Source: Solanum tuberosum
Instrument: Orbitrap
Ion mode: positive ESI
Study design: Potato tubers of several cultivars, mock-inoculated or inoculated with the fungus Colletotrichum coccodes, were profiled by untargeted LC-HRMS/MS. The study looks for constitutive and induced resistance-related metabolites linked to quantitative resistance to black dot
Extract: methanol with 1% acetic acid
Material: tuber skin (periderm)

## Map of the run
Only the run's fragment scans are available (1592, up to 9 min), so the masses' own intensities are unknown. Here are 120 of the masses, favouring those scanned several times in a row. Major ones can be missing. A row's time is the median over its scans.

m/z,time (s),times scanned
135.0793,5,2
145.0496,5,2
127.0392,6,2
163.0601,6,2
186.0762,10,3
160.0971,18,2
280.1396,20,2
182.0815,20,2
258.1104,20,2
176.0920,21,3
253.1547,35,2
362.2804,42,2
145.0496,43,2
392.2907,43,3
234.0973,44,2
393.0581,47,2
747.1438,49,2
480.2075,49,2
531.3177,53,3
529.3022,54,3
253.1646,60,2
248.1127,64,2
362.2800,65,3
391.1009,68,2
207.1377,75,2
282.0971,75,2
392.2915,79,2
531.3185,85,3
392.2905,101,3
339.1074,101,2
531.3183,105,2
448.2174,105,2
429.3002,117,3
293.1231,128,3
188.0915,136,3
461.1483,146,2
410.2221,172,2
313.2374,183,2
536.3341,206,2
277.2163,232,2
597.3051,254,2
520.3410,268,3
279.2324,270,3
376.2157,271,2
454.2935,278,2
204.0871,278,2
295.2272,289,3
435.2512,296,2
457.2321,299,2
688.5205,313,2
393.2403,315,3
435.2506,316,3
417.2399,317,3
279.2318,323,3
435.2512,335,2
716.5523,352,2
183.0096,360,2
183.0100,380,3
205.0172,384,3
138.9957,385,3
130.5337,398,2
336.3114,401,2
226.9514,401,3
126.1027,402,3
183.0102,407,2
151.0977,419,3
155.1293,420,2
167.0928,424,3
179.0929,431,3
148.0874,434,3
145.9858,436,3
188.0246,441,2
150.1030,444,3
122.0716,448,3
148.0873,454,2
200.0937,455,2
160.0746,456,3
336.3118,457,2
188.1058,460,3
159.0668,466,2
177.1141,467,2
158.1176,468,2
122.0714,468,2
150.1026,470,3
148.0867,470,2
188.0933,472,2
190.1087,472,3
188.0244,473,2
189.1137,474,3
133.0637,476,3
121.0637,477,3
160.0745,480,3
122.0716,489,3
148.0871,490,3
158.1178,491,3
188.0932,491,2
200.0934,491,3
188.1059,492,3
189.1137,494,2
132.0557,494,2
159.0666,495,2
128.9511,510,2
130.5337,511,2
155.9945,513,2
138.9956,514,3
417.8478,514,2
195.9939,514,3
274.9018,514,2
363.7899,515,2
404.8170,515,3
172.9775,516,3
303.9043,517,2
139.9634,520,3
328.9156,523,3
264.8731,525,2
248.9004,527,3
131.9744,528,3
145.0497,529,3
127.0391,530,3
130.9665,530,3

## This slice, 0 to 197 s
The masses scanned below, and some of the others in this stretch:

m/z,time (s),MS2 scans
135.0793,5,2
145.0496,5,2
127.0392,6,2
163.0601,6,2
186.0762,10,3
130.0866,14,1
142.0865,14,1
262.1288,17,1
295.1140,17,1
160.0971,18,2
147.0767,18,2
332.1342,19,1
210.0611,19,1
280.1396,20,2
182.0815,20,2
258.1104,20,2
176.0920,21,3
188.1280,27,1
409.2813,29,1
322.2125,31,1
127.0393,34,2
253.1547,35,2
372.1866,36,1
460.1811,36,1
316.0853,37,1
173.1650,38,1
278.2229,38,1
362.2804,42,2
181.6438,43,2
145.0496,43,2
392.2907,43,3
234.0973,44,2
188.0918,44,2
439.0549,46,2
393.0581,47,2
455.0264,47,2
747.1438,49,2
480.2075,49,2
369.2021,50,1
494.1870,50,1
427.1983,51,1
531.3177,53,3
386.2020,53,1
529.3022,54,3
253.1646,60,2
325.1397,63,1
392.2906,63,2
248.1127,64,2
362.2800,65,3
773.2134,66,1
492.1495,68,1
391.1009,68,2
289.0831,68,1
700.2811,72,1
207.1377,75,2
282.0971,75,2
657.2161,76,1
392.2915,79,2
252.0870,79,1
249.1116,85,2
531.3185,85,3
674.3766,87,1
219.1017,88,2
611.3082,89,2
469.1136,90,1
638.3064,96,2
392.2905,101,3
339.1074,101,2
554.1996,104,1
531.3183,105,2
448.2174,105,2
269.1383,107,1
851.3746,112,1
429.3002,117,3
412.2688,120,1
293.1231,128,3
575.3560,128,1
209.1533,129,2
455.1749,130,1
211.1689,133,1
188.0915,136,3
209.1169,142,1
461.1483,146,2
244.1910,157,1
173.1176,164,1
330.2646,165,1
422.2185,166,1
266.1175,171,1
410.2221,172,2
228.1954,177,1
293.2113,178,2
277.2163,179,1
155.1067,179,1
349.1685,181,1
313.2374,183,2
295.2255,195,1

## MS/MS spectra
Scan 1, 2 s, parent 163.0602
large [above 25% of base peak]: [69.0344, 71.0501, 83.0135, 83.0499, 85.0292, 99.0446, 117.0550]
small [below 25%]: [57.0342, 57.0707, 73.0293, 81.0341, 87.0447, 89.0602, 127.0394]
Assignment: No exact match. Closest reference: Quinic acid, O=C(O)C1(O)CC(O)C(O)C(O)C1 ([M+H-H2O]+ 175.0601), shifted by -12.0000 (-C). That gives C6H11O5+. The scaffold is a hypothesis.
Assigned peaks: 127.0394 C6H7O3+ (loss of 2 H2O); 117.0550 C5H9O3+ (loss of CH2O2); 99.0446 C5H7O2+ (loss of CH2O2 + H2O); 89.0602 C4H9O2+ (loss of C2H2O3); 87.0447 C4H7O2+ (loss of C2H4O3); 85.0292 C4H5O2+ (loss of C2H6O3); 83.0499 C5H7O+ (loss of CH4O4); 81.0341 C5H5O+; 73.0293 C3H5O2+ (loss of C3H6O3); 71.0501 C4H7O+ (loss of C2H4O4); 69.0344 C4H5O+ (loss of C2H6O4); 57.0342 C3H5O+ (loss of C3H6O4)

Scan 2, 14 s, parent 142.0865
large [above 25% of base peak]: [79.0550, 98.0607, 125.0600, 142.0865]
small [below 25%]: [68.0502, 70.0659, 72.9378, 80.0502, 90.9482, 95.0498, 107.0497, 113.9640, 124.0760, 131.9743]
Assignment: Composition C7H12NO2+; not identified further.
Assigned peaks: 142.0865 C7H12NO2+ precursor; 125.0600 C7H9O2+ (loss of NH3); 124.0760 C7H10NO+ (loss of H2O); 107.0497 C7H7O+ (loss of H2O + NH3); 98.0607 C5H8NO+ (loss of C2H4O); 95.0498 C6H7O+ (loss of CH5NO); 80.0502 C5H6N+ (loss of C2H6O2); 79.0550 C6H7+ (loss of CH5NO2); 70.0659 C4H8N+ (loss of C3H4O2); 68.0502 C4H6N+ (loss of C3H6O2)

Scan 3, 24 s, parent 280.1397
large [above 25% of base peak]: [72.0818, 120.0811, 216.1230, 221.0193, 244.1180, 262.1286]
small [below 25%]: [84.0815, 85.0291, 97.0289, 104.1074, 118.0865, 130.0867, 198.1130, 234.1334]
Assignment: C11H22NO7+; most likely C11H21NO7 as [M+H]+. No structure assigned.
Chance of each structure for C11H21NO7 [M+H]+: CC(C)C(NCC(=O)C(O)C(O)C(O)CO)C(=O)O (13%); CC(C)C(N)C(=O)OCC(=O)C(O)C(O)C(O)CO (7%); N-(1-Deoxy-1-fructosyl)valine, CC(C)C(NCC1(O)OC(CO)C(O)C1O)C(=O)O (5%); N-(1-deoxy-fructopyranos-1-yl)-valine betaine, CC(C)C(NCC1(O)OCC(O)C(O)C1O)C(=O)O (3%); CC(C)C(N)C(=O)OCC1(O)OC(CO)C(O)C1O (3%); other (69%)
Assigned peaks: 262.1286 C11H20NO6+ (loss of H2O); 244.1180 C11H18NO5+ (loss of 2 H2O); 234.1334 C10H20NO5+ (loss of CH2O2); 216.1230 C10H18NO4+ (loss of CH2O2 + H2O); 198.1130 C10H16NO3+; 130.0867 C6H12NO2+ (loss of C5H10O5); 120.0811 C8H10N+; 118.0865 C5H12NO2+ (loss of C6H10O5); 104.1074 C5H14NO+ (loss of C6H8O6); 97.0289 C5H5O2+; 85.0291 C4H5O2+ (loss of C7H17NO5); 84.0815 C5H10N+ (loss of C6H12O7); 72.0818 C4H10N+

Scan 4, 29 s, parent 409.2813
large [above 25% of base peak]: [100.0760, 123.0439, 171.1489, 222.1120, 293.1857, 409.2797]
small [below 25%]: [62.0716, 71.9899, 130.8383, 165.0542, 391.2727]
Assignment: C21H37N4O4+; most likely C21H36N4O4 as [M+H]+. No structure assigned. Likely class: Phenols.
Chance of each structure for C21H36N4O4 [M+H]+: CC(=O)NCCCNCCCCNCCCNC(=O)CCc1ccc(O)c(O)c1 (in silico) (20%); CC(=O)NCCCNCCCCN(CCCN)C(=O)CCc1ccc(O)c(O)c1 (in silico) (3%); other (77%)
Assigned peaks: 409.2797 C21H37N4O4+ precursor; 391.2727 C21H35N4O3+ (loss of H2O); 293.1857 C16H25N2O3+ (loss of C5H12N2O); 171.1489 C9H19N2O+; 123.0439 C7H7O2+; 100.0760 C5H10NO+

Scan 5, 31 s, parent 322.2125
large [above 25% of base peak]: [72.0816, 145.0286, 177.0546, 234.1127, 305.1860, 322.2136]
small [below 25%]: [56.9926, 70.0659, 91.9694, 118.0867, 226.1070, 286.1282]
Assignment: C17H28N3O3+; most likely C17H27N3O3 as [M+H]+. No structure assigned.
Chance of each structure for C17H27N3O3 [M+H]+: COc1cc(C=CC(=O)NCCCNCCCCN)ccc1O (in silico) (18%); COc1cc(C=CC(=O)NCCCCNCCCN)ccc1O (16%); other (66%)
Assigned peaks: 322.2136 C17H28N3O3+ precursor; 305.1860 C17H25N2O3+ (loss of NH3); 234.1127 C13H16NO3+ (loss of C4H12N2); 177.0546 C10H9O3+ (loss of C7H19N3); 145.0286 C9H5O2+; 118.0867 C5H12NO2+; 72.0816 C4H10N+; 70.0659 C4H8N+

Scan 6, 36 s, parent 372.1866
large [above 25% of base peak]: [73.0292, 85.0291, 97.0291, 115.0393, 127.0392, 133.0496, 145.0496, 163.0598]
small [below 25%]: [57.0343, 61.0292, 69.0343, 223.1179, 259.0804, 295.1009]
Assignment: C14H30NO10+; most likely C14H26O10 as [M+NH4]+. No structure assigned. Likely class: Organooxygen compounds.
Chance of each structure for C14H26O10 [M+NH4]+: CCCOC1OC(COC2OCC(O)C(O)C2O)C(O)C(O)C1O (16%); CC(C)OC1OC(COC2OCC(O)C(O)C2O)C(O)C(O)C1O (4%); CC(C)OC1OC(COC2OCC(O)(CO)C2O)C(O)C(O)C1O (3%); other (77%)
Assigned peaks: 223.1179 C9H19O6+ (loss of C5H11NO4); 163.0598 C6H11O5+; 145.0496 C6H9O4+; 133.0496 C5H9O4+; 127.0392 C6H7O3+; 115.0393 C5H7O3+; 97.0291 C5H5O2+; 85.0291 C4H5O2+; 73.0292 C3H5O2+; 69.0343 C4H5O+; 61.0292 C2H5O2+; 57.0343 C3H5O+

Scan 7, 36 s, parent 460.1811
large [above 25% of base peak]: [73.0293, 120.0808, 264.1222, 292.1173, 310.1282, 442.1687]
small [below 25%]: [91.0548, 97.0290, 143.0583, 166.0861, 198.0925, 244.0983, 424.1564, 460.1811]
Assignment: C20H30NO11+; most likely C20H29NO11 as [M+H]+. No structure assigned.
Chance of each structure for C20H29NO11 [M+H]+: O=C(O)C(Cc1ccccc1)NCC1(O)OCC(O)C(OC2OCC(O)C(O)C2O)C1O (in silico) (15%); O=C(O)C(Cc1ccccc1)NCC1(O)OCC(OC2OCC(O)C(O)C2O)C(O)C1O (in silico) (5%); other (80%)
Assigned peaks: 460.1811 C20H30NO11+ precursor; 310.1282 C15H20NO6+ (loss of C5H10O5); 292.1173 C15H18NO5+ (loss of C5H12O6); 244.0983 C14H14NO3+; 198.0925 C13H12NO+; 166.0861 C9H12NO2+; 120.0808 C8H10N+; 97.0290 C5H5O2+; 91.0548 C7H7+; 73.0293 C3H5O2+

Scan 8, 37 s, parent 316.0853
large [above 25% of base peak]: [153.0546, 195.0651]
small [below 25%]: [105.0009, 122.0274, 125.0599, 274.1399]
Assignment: C13H18NO6S+; most likely C13H17NO6S as [M+H]+. No structure assigned. Likely class: Carboxylic acids and derivatives.
Chance of each structure for C13H17NO6S [M+H]+: COc1cc(C(CC(=O)O)SCC(N)C(=O)O)ccc1O (in silico) (22%); other (78%)
Assigned peaks: 195.0651 C10H11O4+ (loss of C3H7NO2S); 153.0546 C8H9O3+ (loss of C5H9NO3S); 125.0599 C7H9O2+ (loss of C6H9NO4S); 122.0274 C3H8NO2S+ (loss of C10H10O4)

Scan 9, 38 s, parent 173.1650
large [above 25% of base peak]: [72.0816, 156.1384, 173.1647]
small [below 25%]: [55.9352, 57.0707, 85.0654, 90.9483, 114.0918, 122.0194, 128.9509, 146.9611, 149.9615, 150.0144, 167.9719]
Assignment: C9H21N2O+; most likely C9H20N2O as [M+H]+. No structure assigned. Likely class: Carboximidic acids and derivatives.
Assigned peaks: 173.1647 C9H21N2O+ precursor; 156.1384 C9H18NO+ (loss of NH3); 114.0918 C6H12NO+ (loss of C3H9N); 85.0654 C5H9O+ (loss of C4H12N2); 72.0816 C4H10N+ (loss of C5H11NO); 57.0707 C4H9+ (loss of C5H12N2O)

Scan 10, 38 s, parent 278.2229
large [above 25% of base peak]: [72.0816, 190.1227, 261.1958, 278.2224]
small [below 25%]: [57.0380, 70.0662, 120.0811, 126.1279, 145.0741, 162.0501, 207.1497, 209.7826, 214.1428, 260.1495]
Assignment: C16H28N3O+; most likely C16H27N3O as [M+H]+. No structure assigned. Likely class: Benzene and substituted derivatives.
Chance of each structure for C16H27N3O [M+H]+: NCCCCNCCCCNC(=O)Cc1ccccc1 (in silico) (18%); Cc1ccc(C(=O)NCCCCNCCCCN)cc1 (in silico) (4%); other (78%)
Assigned peaks: 278.2224 C16H28N3O+ precursor; 261.1958 C16H25N2O+ (loss of NH3); 207.1497 C12H19N2O+ (loss of C4H9N); 190.1227 C12H16NO+ (loss of C4H12N2); 126.1279 C8H16N+ (loss of C8H12N2O); 120.0811 C8H10N+ (loss of C8H18N2O); 72.0816 C4H10N+; 70.0662 C4H8N+

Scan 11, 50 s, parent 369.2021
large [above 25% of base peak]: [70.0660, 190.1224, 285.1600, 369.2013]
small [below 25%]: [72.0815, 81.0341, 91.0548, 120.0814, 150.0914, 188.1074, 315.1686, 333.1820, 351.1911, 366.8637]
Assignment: C18H29N2O6+; most likely C18H28N2O6 as [M+H]+. No structure assigned. Likely class: Benzene and substituted derivatives.
Chance of each structure for C18H28N2O6 [M+H]+: O=C(Cc1ccccc1)NCCCCNCC(=O)C(O)C(O)C(O)CO (in silico) (20%); other (80%)
Assigned peaks: 369.2013 C18H29N2O6+ precursor; 351.1911 C18H27N2O5+ (loss of H2O); 333.1820 C18H25N2O4+ (loss of 2 H2O); 285.1600 C17H21N2O2+; 190.1224 C12H16NO+ (loss of C6H13NO5); 188.1074 C12H14NO+ (loss of C6H15NO5); 150.0914 C9H12NO+; 120.0814 C8H10N+; 91.0548 C7H7+; 81.0341 C5H5O+; 72.0815 C4H10N+; 70.0660 C4H8N+

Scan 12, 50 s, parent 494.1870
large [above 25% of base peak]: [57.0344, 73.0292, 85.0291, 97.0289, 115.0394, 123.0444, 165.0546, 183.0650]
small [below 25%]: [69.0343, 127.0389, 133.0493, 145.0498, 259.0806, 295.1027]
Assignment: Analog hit: 2-(4-Hydroxy-3-methoxyphenoxy)-6-[(3,4,5-trihydroxyoxan-2-yl)oxymethyl]oxane-3,4,5-triol | COc1cc(OC2OC(COC3OCC(O)C(O)C3O)C(O)C(O)C2O)ccc1O | [M+NH4]+ | delta +42.0106 | +C2H2O. Ion C20H32NO13+, neutral C20H28O13. The formula is firmer than the structure.
Assigned peaks: 295.1027 C11H19O9+ (loss of C9H13NO4); 259.0806 C11H15O7+; 183.0650 C9H11O4+; 165.0546 C9H9O3+; 145.0498 C6H9O4+; 133.0493 C5H9O4+; 127.0389 C6H7O3+; 123.0444 C7H7O2+; 115.0394 C5H7O3+; 97.0289 C5H5O2+; 85.0291 C4H5O2+; 73.0292 C3H5O2+; 69.0343 C4H5O+; 57.0344 C3H5O+

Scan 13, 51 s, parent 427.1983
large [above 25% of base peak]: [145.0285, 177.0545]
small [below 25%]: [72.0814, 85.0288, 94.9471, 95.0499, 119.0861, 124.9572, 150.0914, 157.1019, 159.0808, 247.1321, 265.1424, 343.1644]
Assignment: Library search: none. Candidate ion formulas, none certain: C22H27N4O5+, score 0.69. If right, neutral C22H26N4O5, [M+H]+. Assuming C22H27N4O5+: peaks explained: 343.1644 C19H23N2O4+, 177.0545 C10H9O3+, 157.1019 C12H13+, 150.0914 C9H12NO+, 145.0285 C9H5O2+, 95.0499 C6H7O+, 85.0288 C4H5O2+, 72.0814 C4H10N+.

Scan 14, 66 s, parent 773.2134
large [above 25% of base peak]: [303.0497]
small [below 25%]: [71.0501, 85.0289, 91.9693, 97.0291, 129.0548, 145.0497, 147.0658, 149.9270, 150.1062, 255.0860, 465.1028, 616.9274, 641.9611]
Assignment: C33H41O21+; most likely C33H40O21 as [M+H]+. No structure assigned. Likely class: Flavonoids.
Chance of each structure for C33H40O21 [M+H]+: CC1OC(OC2C(Oc3c(-c4ccc(O)c(O)c4)oc4cc(OC5OC(CO)C(O)C(O)C5O)cc(O)c4c3=O)OC(CO)C(O)C2O)C(O)C(O)C1O (8%); CC1OC(OCC2OC(Oc3c(-c4ccc(O)cc4)oc4cc(O)c(OC5OC(CO)C(O)C(O)C5O)c(O)c4c3=O)C(O)C(O)C2O)C(O)C(O)C1O (4%); CC1OC(OCC2OC(Oc3cc(O)c4c(=O)c(OC5OC(CO)C(O)C(O)C5O)c(-c5ccc(O)c(O)c5)oc4c3)C(O)C(O)C2O)C(O)C(O)C1O (3%); other (85%)
Assigned peaks: 303.0497 C15H11O7+; 85.0289 C4H5O2+; 71.0501 C4H7O+

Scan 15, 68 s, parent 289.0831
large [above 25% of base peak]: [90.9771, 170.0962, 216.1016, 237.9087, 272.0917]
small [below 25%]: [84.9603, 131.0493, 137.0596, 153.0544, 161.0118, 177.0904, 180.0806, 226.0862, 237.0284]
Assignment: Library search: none. No confident formula. Small ions: 170.0962 C12H12N+.

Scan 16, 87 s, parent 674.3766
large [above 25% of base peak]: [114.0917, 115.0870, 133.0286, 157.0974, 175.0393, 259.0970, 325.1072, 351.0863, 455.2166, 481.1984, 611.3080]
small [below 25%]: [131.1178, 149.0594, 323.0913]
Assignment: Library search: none. No confident formula. Small ions: 115.0870 C5H11N2O+.

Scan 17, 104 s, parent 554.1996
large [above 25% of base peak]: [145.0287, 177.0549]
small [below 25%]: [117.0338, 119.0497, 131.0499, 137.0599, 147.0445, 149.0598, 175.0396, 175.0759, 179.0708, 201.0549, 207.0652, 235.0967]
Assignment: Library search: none. Candidate ion formulas, none certain: C27H33NNaO10+, score 0.09.

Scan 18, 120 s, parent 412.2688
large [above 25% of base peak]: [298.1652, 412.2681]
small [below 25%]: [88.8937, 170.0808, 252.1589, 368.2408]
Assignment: Tentative composition C22H38NO6+. This scan alone may not settle the call.
Assigned peaks: 412.2681 C22H38NO6+ precursor; 298.1652 C15H24NO5+ (loss of C7H14O); 252.1589 C14H22NO3+ (loss of C8H16O3); 170.0808 C8H12NO3+

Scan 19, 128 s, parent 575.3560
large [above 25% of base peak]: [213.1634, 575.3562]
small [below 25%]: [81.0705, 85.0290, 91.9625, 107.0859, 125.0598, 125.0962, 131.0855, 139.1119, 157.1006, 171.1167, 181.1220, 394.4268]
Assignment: Tentative composition C33H51O8+. This scan alone may not settle the call.
Assigned peaks: 575.3562 C33H51O8+ precursor; 213.1634 C16H21+; 181.1220 C11H17O2+; 171.1167 C13H15+; 139.1119 C9H15O+; 131.0855 C10H11+; 125.0962 C8H13O+; 125.0598 C7H9O2+; 107.0859 C8H11+; 85.0290 C4H5O2+; 81.0705 C6H9+

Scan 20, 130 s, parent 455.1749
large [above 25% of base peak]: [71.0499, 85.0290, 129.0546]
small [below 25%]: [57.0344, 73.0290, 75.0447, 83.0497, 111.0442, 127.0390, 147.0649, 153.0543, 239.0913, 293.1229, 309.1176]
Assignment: Composition C18H31O13+; not identified further. Likely class: Organooxygen compounds.
Assigned peaks: 309.1176 C12H21O9+ (loss of C6H10O4); 293.1229 C12H21O8+ (loss of C6H10O5); 239.0913 C12H15O5+; 147.0649 C6H11O4+; 129.0546 C6H9O3+; 127.0390 C6H7O3+; 111.0442 C6H7O2+; 85.0290 C4H5O2+; 83.0497 C5H7O+; 75.0447 C3H7O2+; 73.0290 C3H5O2+; 71.0499 C4H7O+; 57.0344 C3H5O+

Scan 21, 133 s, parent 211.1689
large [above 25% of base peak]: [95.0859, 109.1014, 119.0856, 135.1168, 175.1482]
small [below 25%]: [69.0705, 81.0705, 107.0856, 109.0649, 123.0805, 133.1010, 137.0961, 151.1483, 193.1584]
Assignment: C13H23O2+; most likely C13H22O2 as [M+H]+. No structure assigned.
Assigned peaks: 193.1584 C13H21O+ (loss of H2O); 175.1482 C13H19+ (loss of 2 H2O); 151.1483 C11H19+ (loss of C2H4O2); 137.0961 C9H13O+ (loss of C4H10O); 135.1168 C10H15+ (loss of C3H8O2); 133.1010 C10H13+; 123.0805 C8H11O+ (loss of C5H12O); 109.1014 C8H13+ (loss of C5H10O2); 109.0649 C7H9O+ (loss of C6H14O); 107.0856 C8H11+ (loss of C5H12O2); 95.0859 C7H11+ (loss of C6H12O2); 81.0705 C6H9+ (loss of C7H14O2); 69.0705 C5H9+ (loss of C8H14O2)

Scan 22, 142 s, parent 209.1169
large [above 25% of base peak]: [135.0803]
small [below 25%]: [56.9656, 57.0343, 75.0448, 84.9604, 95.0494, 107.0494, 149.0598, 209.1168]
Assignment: Composition C12H17O3+; not identified further.
Assigned peaks: 209.1168 C12H17O3+ precursor; 135.0803 C9H11O+ (loss of C3H6O2); 107.0494 C7H7O+ (loss of C5H10O2)

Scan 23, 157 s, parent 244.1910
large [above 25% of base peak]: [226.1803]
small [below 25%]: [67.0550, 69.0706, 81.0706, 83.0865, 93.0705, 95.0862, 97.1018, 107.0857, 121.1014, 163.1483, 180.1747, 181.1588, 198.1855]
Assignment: C13H26NO3+; most likely C13H25NO3 as [M+H]+. No structure assigned. Likely class: Fatty Acyls.
Chance of each structure for C13H25NO3 [M+H]+: 13-amino-13-oxotridecanoic acid, NC(=O)CCCCCCCCCCCC(=O)O (in silico) (21%); other (79%)
Assigned peaks: 226.1803 C13H24NO2+ (loss of H2O); 198.1855 C12H24NO+ (loss of CH2O2); 181.1588 C12H21O+ (loss of CH5NO2); 180.1747 C12H22N+ (loss of CH2O2 + H2O); 163.1483 C12H19+; 121.1014 C9H13+; 107.0857 C8H11+; 97.1018 C7H13+ (loss of C6H13NO3); 95.0862 C7H11+ (loss of C6H15NO3); 93.0705 C7H9+; 83.0865 C6H11+ (loss of C7H15NO3); 81.0706 C6H9+ (loss of C7H17NO3); 69.0706 C5H9+ (loss of C8H17NO3); 67.0550 C5H7+ (loss of C8H19NO3)

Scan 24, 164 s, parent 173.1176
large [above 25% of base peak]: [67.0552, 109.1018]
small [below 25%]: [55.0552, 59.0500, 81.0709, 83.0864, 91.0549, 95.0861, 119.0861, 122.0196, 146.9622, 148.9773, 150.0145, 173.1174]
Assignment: Composition C9H17O3+; not identified further.
Assigned peaks: 173.1174 C9H17O3+ precursor; 119.0861 C9H11+ (loss of 3 H2O); 109.1018 C8H13+ (loss of CH2O2 + H2O); 95.0861 C7H11+ (loss of C2H6O3); 91.0549 C7H7+; 83.0864 C6H11+ (loss of C3H6O3); 81.0709 C6H9+ (loss of C3H8O3); 67.0552 C5H7+ (loss of C4H10O3); 59.0500 C3H7O+ (loss of C6H10O2); 55.0552 C4H7+ (loss of C5H10O3)

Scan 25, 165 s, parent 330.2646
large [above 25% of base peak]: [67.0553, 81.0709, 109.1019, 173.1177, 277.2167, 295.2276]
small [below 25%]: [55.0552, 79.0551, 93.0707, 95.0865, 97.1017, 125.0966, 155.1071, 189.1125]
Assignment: Composition C18H36NO4+; not identified further.
Assigned peaks: 295.2276 C18H31O3+ (loss of H2O + NH3); 277.2167 C18H29O2+ (loss of 2 H2O + NH3); 189.1125 C9H17O4+ (loss of C9H19N); 173.1177 C9H17O3+ (loss of C9H19NO); 155.1071 C9H15O2+ (loss of C9H21NO2); 125.0966 C8H13O+; 109.1019 C8H13+; 97.1017 C7H13+; 95.0865 C7H11+; 93.0707 C7H9+; 81.0709 C6H9+; 79.0551 C6H7+; 67.0553 C5H7+; 55.0552 C4H7+

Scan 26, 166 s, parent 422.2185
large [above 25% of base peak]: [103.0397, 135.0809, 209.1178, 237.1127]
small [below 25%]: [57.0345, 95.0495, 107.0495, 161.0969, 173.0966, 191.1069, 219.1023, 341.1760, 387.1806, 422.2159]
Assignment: C22H32NO7+; most likely C22H28O7 as [M+NH4]+. No structure assigned. Likely class: Benzene and substituted derivatives.
Chance of each structure for C22H28O7 [M+NH4]+: CC(C)(c1ccc(OCC(O)CO)cc1)c1ccc(OCC(O)COC=O)cc1 (in silico) (19%); CC(C)(c1ccc(OCC(O)CO)cc1)c1ccc(OCC(CO)OC=O)cc1 (in silico) (3%); other (78%)
Assigned peaks: 422.2159 C22H32NO7+ precursor; 387.1806 C22H27O6+ (loss of H2O + NH3); 237.1127 C13H17O4+ (loss of C9H15NO3); 219.1023 C13H15O3+; 209.1178 C12H17O3+; 173.0966 C12H13O+; 135.0809 C9H11O+; 107.0495 C7H7O+; 103.0397 C4H7O3+; 57.0345 C3H5O+

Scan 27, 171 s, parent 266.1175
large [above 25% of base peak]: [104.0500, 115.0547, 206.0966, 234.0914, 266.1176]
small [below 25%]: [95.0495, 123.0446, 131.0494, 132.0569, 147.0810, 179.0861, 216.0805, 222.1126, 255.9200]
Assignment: Composition C17H16NO2+; not identified further.
Assigned peaks: 266.1176 C17H16NO2+ precursor; 234.0914 C16H12NO+ (loss of CH4O); 206.0966 C15H12N+ (loss of C2H4O2); 147.0810 C10H11O+ (loss of C7H5NO); 131.0494 C9H7O+ (loss of C8H9NO); 123.0446 C7H7O2+ (loss of C10H9N); 115.0547 C9H7+ (loss of C8H9NO2); 104.0500 C7H6N+ (loss of C10H10O2); 95.0495 C6H7O+ (loss of C11H9NO)

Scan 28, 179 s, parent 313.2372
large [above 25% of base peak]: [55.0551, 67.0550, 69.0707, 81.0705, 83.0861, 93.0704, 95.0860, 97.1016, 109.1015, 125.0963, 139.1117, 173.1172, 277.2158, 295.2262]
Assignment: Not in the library, but it fragments like FA 18:2;O offset by +15.9949 = +O. Likely C18H32O4, observed as [M+H]+. The formula is firmer than the structure.
Assigned peaks: 295.2262 C18H31O3+ (loss of H2O); 277.2158 C18H29O2+ (loss of 2 H2O); 139.1117 C9H15O+ (loss of C9H18O3); 125.0963 C8H13O+ (loss of C10H20O3); 109.1015 C8H13+; 97.1016 C7H13+; 95.0860 C7H11+; 93.0704 C7H9+; 83.0861 C6H11+; 81.0705 C6H9+; 69.0707 C5H9+; 67.0550 C5H7+; 55.0551 C4H7+

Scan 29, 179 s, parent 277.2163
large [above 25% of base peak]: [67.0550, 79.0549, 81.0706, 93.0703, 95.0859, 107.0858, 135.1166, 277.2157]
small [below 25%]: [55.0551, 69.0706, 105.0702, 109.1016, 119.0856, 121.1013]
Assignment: Appears at about the same time as scan 28, and together they fit one molecule, C18H32O4, as [M+H]+ there and [M+H-2H2O]+ here. So this ion is probably C18H29O2+.
Assigned peaks: 277.2157 C18H29O2+ precursor; 135.1166 C10H15+ (loss of C8H14O2); 121.1013 C9H13+ (loss of C9H16O2); 119.0856 C9H11+ (loss of C9H18O2); 109.1016 C8H13+ (loss of C10H16O2); 107.0858 C8H11+ (loss of C10H18O2); 105.0702 C8H9+ (loss of C10H20O2); 95.0859 C7H11+ (loss of C11H18O2); 93.0703 C7H9+ (loss of C11H20O2); 81.0706 C6H9+ (loss of C12H20O2); 79.0549 C6H7+ (loss of C12H22O2); 69.0706 C5H9+; 67.0550 C5H7+; 55.0551 C4H7+

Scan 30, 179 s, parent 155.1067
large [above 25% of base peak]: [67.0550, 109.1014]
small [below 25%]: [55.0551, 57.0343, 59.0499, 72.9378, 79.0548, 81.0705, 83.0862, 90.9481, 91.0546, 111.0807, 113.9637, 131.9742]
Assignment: Composition C9H15O2+; not identified further.
Assigned peaks: 109.1014 C8H13+ (loss of CH2O2); 83.0862 C6H11+ (loss of C3H4O2); 81.0705 C6H9+ (loss of C3H6O2); 67.0550 C5H7+ (loss of C4H8O2); 59.0499 C3H7O+ (loss of C6H8O); 55.0551 C4H7+ (loss of C5H8O2)

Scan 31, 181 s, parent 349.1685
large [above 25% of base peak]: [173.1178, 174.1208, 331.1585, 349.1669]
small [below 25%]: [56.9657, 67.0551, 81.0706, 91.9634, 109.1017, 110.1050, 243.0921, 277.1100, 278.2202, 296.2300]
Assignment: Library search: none. No confident formula. Precursor loses H2O to 331.1585. Small ions: 109.1017 C8H13+, 81.0706 C6H9+, 67.0551 C5H7+.

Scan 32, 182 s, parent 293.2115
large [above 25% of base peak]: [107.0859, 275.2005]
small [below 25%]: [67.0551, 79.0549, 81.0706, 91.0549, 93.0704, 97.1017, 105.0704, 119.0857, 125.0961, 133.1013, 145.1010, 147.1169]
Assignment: Composition C18H29O3+; not identified further. Likely class: Fatty Acyls.
Assigned peaks: 275.2005 C18H27O2+ (loss of H2O); 147.1169 C11H15+ (loss of C7H14O3); 145.1010 C11H13+ (loss of C7H16O3); 133.1013 C10H13+ (loss of C8H16O3); 125.0961 C8H13O+ (loss of C10H16O2); 119.0857 C9H11+ (loss of C9H18O3); 107.0859 C8H11+ (loss of C10H18O3); 105.0704 C8H9+ (loss of C10H20O3); 97.1017 C7H13+ (loss of C11H16O3); 93.0704 C7H9+; 91.0549 C7H7+; 81.0706 C6H9+; 79.0549 C6H7+; 67.0551 C5H7+

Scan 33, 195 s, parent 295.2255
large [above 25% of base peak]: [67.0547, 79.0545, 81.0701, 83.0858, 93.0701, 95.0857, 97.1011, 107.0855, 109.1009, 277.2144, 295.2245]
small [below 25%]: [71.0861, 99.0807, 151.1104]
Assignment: Composition C18H31O3+; not identified further. Likely class: Fatty Acyls.
Assigned peaks: 295.2245 C18H31O3+ precursor; 109.1009 C8H13+ (loss of C10H18O3); 107.0855 C8H11+ (loss of C10H20O3); 99.0807 C6H11O+ (loss of C12H20O2); 97.1011 C7H13+ (loss of C11H18O3); 95.0857 C7H11+; 93.0701 C7H9+; 83.0858 C6H11+; 81.0701 C6H9+; 79.0545 C6H7+; 71.0861 C5H11+; 67.0547 C5H7+

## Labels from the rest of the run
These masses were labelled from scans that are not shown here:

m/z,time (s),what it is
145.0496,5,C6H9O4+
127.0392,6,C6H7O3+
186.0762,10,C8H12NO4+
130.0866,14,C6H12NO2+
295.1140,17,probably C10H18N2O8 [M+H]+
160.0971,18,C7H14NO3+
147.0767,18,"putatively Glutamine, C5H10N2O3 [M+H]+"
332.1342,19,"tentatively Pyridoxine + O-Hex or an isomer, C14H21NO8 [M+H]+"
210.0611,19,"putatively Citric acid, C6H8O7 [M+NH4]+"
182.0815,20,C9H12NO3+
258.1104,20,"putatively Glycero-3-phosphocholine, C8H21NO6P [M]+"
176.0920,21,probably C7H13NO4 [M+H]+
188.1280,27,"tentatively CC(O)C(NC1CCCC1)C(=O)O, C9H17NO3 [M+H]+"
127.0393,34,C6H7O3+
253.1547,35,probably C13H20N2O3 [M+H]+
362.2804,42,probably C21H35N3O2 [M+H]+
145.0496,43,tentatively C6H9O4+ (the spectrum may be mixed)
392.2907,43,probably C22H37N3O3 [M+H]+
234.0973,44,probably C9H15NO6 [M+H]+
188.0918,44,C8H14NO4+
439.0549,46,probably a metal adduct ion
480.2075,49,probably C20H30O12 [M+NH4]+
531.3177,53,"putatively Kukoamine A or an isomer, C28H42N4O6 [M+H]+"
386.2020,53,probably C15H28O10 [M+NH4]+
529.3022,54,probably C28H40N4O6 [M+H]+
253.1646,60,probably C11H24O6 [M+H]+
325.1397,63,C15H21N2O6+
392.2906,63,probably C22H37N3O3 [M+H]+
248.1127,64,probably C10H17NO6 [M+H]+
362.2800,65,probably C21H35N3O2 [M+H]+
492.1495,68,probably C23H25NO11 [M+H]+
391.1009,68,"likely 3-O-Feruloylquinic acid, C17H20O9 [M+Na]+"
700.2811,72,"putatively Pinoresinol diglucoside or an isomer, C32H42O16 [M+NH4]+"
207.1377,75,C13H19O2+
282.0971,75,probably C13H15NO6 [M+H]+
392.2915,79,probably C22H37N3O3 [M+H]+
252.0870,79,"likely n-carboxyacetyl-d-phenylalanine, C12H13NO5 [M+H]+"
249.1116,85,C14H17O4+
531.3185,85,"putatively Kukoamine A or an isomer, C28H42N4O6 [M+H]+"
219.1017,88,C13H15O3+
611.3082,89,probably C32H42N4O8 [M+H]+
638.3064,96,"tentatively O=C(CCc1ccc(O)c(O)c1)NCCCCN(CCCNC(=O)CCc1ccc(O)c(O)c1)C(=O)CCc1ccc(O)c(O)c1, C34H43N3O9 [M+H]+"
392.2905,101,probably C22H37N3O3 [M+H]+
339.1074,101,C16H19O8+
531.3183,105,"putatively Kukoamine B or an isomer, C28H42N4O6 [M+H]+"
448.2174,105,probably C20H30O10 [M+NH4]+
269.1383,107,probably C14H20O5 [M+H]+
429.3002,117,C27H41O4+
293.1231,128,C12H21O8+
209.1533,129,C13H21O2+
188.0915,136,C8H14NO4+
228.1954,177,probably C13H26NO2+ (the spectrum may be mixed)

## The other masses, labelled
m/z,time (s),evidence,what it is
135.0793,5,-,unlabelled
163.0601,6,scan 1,C6H11O5+
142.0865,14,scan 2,C7H12NO2+
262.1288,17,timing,probably [M+H-H2O]+ of the molecule that gives 280.1396 (C11H21NO7)
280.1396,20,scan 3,probably C11H21NO7 [M+H]+
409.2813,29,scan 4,probably C21H36N4O4 [M+H]+
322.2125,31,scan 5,probably C17H27N3O3 [M+H]+
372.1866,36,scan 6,probably C14H26O10 [M+NH4]+
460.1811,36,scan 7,probably C20H29NO11 [M+H]+
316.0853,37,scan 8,probably C13H17NO6S [M+H]+
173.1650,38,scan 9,probably C9H20N2O [M+H]+
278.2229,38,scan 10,probably C16H27N3O [M+H]+
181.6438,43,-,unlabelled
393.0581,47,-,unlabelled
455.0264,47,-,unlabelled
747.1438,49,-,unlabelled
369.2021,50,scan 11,probably C18H28N2O6 [M+H]+
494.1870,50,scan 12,probably C20H28O13 [M+NH4]+
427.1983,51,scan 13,unlabelled
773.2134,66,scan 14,probably C33H40O21 [M+H]+
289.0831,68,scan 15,unlabelled
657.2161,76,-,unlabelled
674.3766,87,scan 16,unlabelled
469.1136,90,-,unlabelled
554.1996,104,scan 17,unlabelled
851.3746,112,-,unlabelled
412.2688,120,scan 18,tentatively C22H38NO6+
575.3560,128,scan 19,tentatively C33H51O8+
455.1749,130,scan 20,C18H31O13+
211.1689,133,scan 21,probably C13H22O2 [M+H]+
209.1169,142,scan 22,C12H17O3+
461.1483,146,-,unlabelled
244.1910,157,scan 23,probably C13H25NO3 [M+H]+
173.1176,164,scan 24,C9H17O3+
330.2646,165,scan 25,C18H36NO4+
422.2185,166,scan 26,probably C22H28O7 [M+NH4]+
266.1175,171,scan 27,C17H16NO2+
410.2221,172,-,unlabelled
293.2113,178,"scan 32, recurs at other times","C18H29O3+ (perhaps background, or a peak's tail)"
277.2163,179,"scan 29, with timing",probably [M+H-2H2O]+ of the molecule that gives 313.2374 (C18H32O4)
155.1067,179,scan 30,C9H15O2+
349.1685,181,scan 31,unlabelled
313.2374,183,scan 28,probably C18H32O4 [M+H]+
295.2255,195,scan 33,C18H31O3+

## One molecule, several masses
- At 20 s, 2 masses probably come from one molecule, C11H21NO7: 280.1396 [M+H]+ and 262.1288 [M+H-H2O]+.
- At 183 s, 2 masses probably come from one molecule, C18H32O4: 313.2374 [M+H]+ and 277.2163 [M+H-2H2O]+.